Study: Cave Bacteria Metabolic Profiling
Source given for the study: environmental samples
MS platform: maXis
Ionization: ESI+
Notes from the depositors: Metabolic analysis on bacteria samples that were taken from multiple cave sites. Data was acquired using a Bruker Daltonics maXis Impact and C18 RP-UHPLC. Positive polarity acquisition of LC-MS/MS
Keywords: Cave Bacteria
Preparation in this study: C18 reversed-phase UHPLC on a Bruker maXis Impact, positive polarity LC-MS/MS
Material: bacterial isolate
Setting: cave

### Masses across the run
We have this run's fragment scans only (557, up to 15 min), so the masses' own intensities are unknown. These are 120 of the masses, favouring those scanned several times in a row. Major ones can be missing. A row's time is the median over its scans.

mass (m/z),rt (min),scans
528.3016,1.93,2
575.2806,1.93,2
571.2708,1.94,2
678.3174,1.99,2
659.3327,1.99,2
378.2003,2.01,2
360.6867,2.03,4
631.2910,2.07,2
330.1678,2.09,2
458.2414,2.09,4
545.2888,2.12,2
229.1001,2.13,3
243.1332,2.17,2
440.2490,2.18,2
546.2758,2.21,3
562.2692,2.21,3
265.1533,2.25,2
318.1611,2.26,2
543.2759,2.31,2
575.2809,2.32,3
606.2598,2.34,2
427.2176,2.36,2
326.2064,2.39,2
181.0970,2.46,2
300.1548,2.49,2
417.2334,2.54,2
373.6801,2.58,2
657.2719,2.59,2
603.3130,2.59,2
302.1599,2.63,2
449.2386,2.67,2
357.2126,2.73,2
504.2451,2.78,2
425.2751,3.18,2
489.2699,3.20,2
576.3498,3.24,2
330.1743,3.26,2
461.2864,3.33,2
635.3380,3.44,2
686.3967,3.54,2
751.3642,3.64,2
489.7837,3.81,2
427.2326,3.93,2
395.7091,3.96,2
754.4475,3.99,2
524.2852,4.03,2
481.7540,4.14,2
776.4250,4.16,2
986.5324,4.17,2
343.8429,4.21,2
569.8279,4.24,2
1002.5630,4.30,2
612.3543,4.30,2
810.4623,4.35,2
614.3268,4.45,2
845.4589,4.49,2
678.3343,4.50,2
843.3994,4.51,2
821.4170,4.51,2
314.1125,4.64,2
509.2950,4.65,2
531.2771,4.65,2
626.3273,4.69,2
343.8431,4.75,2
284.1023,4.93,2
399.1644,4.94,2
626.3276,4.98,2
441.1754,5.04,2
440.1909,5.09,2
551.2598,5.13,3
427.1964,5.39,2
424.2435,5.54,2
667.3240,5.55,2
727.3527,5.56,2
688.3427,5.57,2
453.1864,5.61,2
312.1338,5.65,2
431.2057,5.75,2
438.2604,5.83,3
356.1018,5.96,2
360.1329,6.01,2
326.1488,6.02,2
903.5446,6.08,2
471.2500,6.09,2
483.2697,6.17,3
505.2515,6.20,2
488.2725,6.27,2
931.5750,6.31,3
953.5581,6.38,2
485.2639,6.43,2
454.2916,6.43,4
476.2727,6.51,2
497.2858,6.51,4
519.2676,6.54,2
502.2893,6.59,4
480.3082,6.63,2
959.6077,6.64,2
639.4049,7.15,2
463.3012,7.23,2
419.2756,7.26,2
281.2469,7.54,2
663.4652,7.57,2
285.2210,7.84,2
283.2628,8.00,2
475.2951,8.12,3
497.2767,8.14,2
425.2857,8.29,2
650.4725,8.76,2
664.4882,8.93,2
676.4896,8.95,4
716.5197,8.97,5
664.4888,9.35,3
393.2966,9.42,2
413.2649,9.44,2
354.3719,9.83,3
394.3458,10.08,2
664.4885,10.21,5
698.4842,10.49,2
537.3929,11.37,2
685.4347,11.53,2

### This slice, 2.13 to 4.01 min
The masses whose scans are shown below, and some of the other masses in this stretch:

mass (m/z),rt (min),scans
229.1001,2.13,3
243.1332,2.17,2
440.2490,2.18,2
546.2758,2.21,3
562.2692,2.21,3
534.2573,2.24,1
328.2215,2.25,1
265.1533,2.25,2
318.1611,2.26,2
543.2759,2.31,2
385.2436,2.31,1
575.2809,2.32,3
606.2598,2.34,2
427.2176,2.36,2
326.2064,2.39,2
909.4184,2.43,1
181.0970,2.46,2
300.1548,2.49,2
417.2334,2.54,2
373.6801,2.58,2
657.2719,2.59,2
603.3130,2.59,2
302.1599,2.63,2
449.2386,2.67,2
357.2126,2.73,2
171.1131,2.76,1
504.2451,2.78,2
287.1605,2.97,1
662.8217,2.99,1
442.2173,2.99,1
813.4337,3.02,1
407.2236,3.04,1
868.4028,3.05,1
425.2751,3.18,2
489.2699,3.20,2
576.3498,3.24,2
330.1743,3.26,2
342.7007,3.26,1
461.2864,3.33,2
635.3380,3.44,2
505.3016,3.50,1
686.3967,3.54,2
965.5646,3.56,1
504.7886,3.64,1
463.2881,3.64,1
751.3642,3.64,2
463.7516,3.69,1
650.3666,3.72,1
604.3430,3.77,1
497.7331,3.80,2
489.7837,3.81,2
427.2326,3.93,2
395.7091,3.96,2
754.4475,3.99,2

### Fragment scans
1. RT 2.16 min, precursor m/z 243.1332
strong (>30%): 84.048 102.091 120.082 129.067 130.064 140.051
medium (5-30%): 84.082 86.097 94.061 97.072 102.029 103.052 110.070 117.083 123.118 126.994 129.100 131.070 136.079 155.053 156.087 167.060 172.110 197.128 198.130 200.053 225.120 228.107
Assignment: Ion formula probably C11H19N2O4+.
Fragment ions: m/z 84.082 C5H10N+; m/z 86.097 C5H12N+; m/z 102.091 C5H12NO+; m/z 120.082 C8H10N+; m/z 123.118 C9H15+; m/z 129.067 C5H9N2O2+; m/z 129.100 C6H13N2O+; m/z 130.064 C9H8N+; m/z 140.051 C10H6N+; m/z 197.128 C10H17N2O2+ (loss of CH2O2)

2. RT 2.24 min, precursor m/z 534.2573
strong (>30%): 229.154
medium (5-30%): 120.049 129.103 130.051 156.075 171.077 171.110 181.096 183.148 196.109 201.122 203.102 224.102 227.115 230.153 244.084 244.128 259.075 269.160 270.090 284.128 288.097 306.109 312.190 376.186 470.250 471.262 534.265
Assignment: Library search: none. Formula: undetermined.

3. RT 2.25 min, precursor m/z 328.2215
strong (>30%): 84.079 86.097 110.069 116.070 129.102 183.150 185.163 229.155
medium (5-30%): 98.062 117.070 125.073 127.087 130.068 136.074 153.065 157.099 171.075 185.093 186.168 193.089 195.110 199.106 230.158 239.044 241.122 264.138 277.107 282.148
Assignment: Ion formula probably C16H30N3O4+.
Fragment ions: m/z 84.079 C5H10N+; m/z 86.097 C5H12N+; m/z 98.062 C5H8NO+; m/z 116.070 C5H10NO2+; m/z 117.070 C9H9+; m/z 127.087 C6H11N2O+; m/z 129.102 C6H13N2O+; m/z 136.074 C8H10NO+; m/z 153.065 C7H9N2O2+; m/z 157.099 C7H13N2O2+; m/z 171.075 C7H11N2O3+; m/z 183.150 C10H19N2O+; m/z 185.093 C8H13N2O3+; m/z 185.163 C10H21N2O+; m/z 199.106 C9H15N2O3+; m/z 229.155 C11H21N2O3+ (loss of C5H9NO)
Chance of each structure for C16H29N3O4 [M+H]+: Val-Leu-Pro, CC(C)CC(NC(=O)C(N)C(C)C)C(=O)N1CCCC1C(=O)O: 14%; Ile-Val-Pro, CCC(C)C(N)C(=O)NC(C(=O)N1CCCC1C(=O)O)C(C)C: 12%; Leu-Val-Pro, CC(C)CC(N)C(=O)NC(C(=O)N1CCCC1C(=O)O)C(C)C: 10%; Val-Ile-Pro, CCC(C)C(NC(=O)C(N)C(C)C)C(=O)N1CCCC1C(=O)O: 10%; something else: 54%

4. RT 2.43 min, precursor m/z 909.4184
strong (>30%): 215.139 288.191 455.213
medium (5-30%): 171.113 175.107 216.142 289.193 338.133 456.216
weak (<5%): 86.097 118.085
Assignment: Ion formula probably C40H61N8O16+.
Fragment ions: m/z 86.097 C5H12N+; m/z 171.113 C8H15N2O2+
Chance of each structure for C20H30N4O8 [2M+H]+: CC(C)C(NC(=O)C1CCCN1C(=O)C(CCC(=O)O)NC(=O)C1CCC(=O)N1)C(=O)O (in silico): 16%; something else: 84%

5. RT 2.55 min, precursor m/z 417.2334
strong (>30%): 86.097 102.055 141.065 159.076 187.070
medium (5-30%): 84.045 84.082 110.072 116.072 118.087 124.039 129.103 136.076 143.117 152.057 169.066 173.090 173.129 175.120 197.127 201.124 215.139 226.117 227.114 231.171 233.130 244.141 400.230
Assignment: C18H33N4O7+; most likely C18H32N4O7 as [M+H]+. No structure assigned.
Fragment ions: m/z 84.045 C4H6NO+; m/z 84.082 C5H10N+; m/z 86.097 C5H12N+; m/z 102.055 C4H8NO2+; m/z 110.072 C5H8N3+; m/z 116.072 C5H10NO2+; m/z 118.087 C5H12NO2+; m/z 124.039 C6H6NO2+; m/z 129.103 C6H13N2O+; m/z 136.076 C8H10NO+; m/z 141.065 C6H9N2O2+; m/z 143.117 C7H15N2O+; m/z 152.057 C4H10NO5+; m/z 159.076 C6H11N2O3+; m/z 169.066 C12H9O+; m/z 173.090 C7H13N2O3+; m/z 173.129 C8H17N2O2+; m/z 175.120 C6H15N4O2+; m/z 187.070 C7H11N2O4+; m/z 197.127 C10H17N2O2+; m/z 201.124 C9H17N2O3+; m/z 215.139 C10H19N2O3+; m/z 231.171 C11H23N2O3+

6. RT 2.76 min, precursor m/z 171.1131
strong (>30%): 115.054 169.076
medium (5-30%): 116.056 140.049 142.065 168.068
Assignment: Ion formula probably C8H15N2O2+. Much of the strong signal is not assigned to this ion.

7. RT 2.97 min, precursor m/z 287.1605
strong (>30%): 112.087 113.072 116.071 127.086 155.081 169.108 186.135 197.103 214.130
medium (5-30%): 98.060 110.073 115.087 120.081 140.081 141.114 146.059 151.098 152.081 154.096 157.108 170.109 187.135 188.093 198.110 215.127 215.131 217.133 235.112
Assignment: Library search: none. Formula: undetermined. Low-mass fragments fit 116.071 C5H10NO2+, 115.087 C5H11N2O+, 113.072 C5H9N2O+.

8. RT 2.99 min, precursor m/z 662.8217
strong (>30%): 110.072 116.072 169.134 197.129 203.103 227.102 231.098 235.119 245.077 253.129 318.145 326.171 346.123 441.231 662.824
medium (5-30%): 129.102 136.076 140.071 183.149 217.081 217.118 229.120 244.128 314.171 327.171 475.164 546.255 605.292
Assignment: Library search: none. Formula: undetermined. Low-mass fragments fit 116.072 C5H10NO2+.

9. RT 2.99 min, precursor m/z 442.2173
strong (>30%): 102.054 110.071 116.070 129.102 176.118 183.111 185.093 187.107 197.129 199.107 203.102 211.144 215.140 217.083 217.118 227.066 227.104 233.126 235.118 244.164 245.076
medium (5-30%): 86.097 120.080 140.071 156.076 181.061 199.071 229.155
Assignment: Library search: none. Formula candidates: C20H32N3O8+ 0.08. Low-mass fragments fit 116.070 C5H10NO2+, 102.054 C4H8NO2+, 86.097 C5H12N+.

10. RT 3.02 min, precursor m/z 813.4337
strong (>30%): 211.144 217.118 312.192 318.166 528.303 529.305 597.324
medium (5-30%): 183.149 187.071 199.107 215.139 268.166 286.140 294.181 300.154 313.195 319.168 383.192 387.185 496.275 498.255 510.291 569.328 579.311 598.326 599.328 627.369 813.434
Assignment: C36H61N8O13+; most likely C36H60N8O13 as [M+H]+. No structure assigned.
Fragment ions: m/z 183.149 C10H19N2O+; m/z 268.166 C13H22N3O3+; m/z 813.434 C36H61N8O13+ (precursor)

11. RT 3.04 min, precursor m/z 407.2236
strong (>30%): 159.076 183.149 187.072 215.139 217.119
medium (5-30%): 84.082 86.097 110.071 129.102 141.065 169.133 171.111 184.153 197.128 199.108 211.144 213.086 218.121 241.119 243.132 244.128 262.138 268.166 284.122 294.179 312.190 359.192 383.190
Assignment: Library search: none. Formula: undetermined. Low-mass fragments fit 86.097 C5H12N+, 84.082 C5H10N+.

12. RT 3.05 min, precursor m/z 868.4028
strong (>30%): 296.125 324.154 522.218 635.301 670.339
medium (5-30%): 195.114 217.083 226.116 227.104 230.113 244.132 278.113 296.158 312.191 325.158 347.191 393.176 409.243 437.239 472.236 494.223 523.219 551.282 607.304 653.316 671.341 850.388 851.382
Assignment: Ion formula probably C37H58N9O15+.
Fragment ions: m/z 195.114 C10H15N2O2+; m/z 850.388 C37H56N9O14+ (loss of H2O); m/z 851.382 C37H55N8O15+ (loss of NH3)

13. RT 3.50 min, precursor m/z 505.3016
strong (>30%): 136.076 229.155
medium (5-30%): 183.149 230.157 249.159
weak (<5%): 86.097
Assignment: [M+H]+ of C26H40N4O6; a weak lead is CCC(C)C(NC(=O)C1CCCN1C(=O)C(NC(=O)C(N)Cc1ccc(O)cc1)C(C)CC)C(=O)O or something close to it.
Fragment ions: m/z 136.076 C8H10NO+; m/z 183.149 C10H19N2O+; m/z 229.155 C11H21N2O3+; m/z 249.159 C14H21N2O2+
Chance of each structure for C26H40N4O6 [M+H]+: CCC(C)C(NC(=O)C1CCCN1C(=O)C(NC(=O)C(N)Cc1ccc(O)cc1)C(C)CC)C(=O)O: 38%; CCC(C)C(NC(=O)C1CCCN1C(=O)C(CC(C)C)NC(=O)C(N)Cc1ccc(O)cc1)C(=O)O (in silico): 3%; CCC(C)C(NC(=O)C(N)Cc1ccc(O)cc1)C(=O)N1CCCC1C(=O)NC(CC(C)C)C(=O)O (in silico): 3%; something else: 56%

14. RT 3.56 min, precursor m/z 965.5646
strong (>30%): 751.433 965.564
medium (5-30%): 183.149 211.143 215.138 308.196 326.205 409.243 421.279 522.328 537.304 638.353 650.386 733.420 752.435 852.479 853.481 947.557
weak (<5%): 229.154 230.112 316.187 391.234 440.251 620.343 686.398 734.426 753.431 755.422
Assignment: C45H77N10O13+; most likely C45H76N10O13 as [M+H]+. No structure assigned.
Fragment ions: m/z 183.149 C10H19N2O+; m/z 947.557 C45H75N10O12+ (loss of H2O); m/z 965.564 C45H77N10O13+ (precursor)
Chance of each structure for C45H76N10O13 [M+H]+: CCC(C)C(N)C(=O)N1CCCC1C(=O)N1CCCC1C(=O)NC(CC(C)C)C(=O)NC(C(=O)NC(CCC(N)=O)C(=O)NC(C(=O)N1CCCC1C(=O)NC(C(=O)O)C(C)C)C(C)O)C(C)O: 51%; something else: 49%

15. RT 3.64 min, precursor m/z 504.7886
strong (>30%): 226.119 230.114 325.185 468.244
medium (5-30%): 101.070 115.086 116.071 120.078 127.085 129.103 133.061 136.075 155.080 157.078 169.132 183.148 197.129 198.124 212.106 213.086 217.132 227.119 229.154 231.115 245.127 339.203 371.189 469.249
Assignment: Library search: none. Formula: undetermined. Low-mass fragments fit 116.071 C5H10NO2+, 115.086 C5H11N2O+, 101.070 C4H9N2O+.

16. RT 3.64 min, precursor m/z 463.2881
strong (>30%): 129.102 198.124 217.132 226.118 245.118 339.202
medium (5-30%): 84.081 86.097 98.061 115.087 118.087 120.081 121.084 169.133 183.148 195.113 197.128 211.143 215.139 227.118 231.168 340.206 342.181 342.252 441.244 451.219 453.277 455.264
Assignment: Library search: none. Formula: undetermined. Low-mass fragments fit 121.084 C5H13O3+, 118.087 C5H12NO2+, 115.087 C5H11N2O+, 86.097 C5H12N+, 84.081 C5H10N+.

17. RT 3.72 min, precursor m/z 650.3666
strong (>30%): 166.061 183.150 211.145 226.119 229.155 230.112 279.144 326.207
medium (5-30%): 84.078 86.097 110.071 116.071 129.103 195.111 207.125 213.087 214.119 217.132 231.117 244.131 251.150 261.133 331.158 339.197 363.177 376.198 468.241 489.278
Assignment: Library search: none. Formula: undetermined. Low-mass fragments fit 116.071 C5H10NO2+, 86.097 C5H12N+.

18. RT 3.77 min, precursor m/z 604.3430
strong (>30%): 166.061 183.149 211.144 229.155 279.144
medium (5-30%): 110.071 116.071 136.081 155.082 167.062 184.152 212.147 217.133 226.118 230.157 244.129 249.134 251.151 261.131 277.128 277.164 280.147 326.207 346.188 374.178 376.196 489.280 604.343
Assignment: C29H46N7O7+; most likely C29H45N7O7 as [M+H]+. No structure assigned. Class: Polypeptides.
Fragment ions: m/z 110.071 C5H8N3+; m/z 116.071 C5H10NO2+; m/z 155.082 C7H11N2O2+; m/z 166.061 C7H8N3O2+; m/z 183.149 C10H19N2O+; m/z 211.144 C11H19N2O2+; m/z 217.133 C13H17N2O+; m/z 226.118 C10H16N3O3+; m/z 229.155 C11H21N2O3+; m/z 604.343 C29H46N7O7+ (precursor)

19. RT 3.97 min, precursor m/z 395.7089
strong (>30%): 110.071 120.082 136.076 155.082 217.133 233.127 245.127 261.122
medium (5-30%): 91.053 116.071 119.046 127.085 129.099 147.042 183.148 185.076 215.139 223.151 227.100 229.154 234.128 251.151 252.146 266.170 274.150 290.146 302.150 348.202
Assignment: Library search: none. Formula: undetermined. Low-mass fragments fit 116.071 C5H10NO2+.

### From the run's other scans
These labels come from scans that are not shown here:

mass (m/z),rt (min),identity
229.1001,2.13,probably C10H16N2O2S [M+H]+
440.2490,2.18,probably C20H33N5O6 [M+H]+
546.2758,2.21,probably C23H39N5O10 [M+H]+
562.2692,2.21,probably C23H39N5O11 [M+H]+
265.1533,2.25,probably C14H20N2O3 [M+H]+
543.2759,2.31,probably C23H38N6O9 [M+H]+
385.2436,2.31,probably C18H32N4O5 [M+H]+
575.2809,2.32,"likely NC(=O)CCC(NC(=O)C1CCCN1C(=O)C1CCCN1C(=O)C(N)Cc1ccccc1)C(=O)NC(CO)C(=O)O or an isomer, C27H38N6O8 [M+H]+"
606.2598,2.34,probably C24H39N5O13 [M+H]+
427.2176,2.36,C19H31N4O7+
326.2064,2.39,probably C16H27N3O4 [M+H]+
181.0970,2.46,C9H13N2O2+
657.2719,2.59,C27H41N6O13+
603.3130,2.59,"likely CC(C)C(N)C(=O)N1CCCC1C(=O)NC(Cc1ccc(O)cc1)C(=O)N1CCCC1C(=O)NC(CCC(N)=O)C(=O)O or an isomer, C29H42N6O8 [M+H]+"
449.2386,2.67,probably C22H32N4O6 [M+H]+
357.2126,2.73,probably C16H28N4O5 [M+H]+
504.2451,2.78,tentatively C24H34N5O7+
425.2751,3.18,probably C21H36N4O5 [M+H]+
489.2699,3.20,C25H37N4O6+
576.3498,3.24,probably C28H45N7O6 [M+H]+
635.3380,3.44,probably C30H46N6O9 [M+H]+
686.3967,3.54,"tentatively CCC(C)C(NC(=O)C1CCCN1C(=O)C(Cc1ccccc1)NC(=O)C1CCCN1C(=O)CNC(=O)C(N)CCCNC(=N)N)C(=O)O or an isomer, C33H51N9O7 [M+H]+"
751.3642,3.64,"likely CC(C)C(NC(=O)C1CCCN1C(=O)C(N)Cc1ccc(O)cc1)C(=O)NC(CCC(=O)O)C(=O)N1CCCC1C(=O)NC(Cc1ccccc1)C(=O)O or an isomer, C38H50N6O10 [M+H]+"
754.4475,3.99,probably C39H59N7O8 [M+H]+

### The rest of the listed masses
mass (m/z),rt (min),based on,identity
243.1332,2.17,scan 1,tentatively C11H19N2O4+
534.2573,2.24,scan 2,not assigned
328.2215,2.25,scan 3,tentatively C16H30N3O4+
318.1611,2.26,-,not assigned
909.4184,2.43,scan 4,tentatively C40H61N8O16+
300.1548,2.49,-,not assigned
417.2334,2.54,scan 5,probably C18H32N4O7 [M+H]+
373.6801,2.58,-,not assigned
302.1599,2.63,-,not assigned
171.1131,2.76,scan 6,tentatively C8H15N2O2+ (the spectrum may be mixed)
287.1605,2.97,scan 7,not assigned
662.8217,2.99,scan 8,not assigned
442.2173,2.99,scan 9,not assigned
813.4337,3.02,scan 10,probably C36H60N8O13 [M+H]+
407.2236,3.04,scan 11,not assigned
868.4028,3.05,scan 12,tentatively C37H58N9O15+
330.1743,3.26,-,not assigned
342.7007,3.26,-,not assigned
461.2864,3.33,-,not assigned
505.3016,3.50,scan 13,"tentatively CCC(C)C(NC(=O)C1CCCN1C(=O)C(NC(=O)C(N)Cc1ccc(O)cc1)C(C)CC)C(=O)O or an isomer, C26H40N4O6 [M+H]+"
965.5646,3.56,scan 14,probably C45H76N10O13 [M+H]+
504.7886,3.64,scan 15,not assigned
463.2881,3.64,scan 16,not assigned
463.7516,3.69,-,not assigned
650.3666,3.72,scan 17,not assigned
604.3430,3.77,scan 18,probably C29H45N7O7 [M+H]+
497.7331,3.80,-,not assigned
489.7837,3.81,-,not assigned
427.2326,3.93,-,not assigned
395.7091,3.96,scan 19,not assigned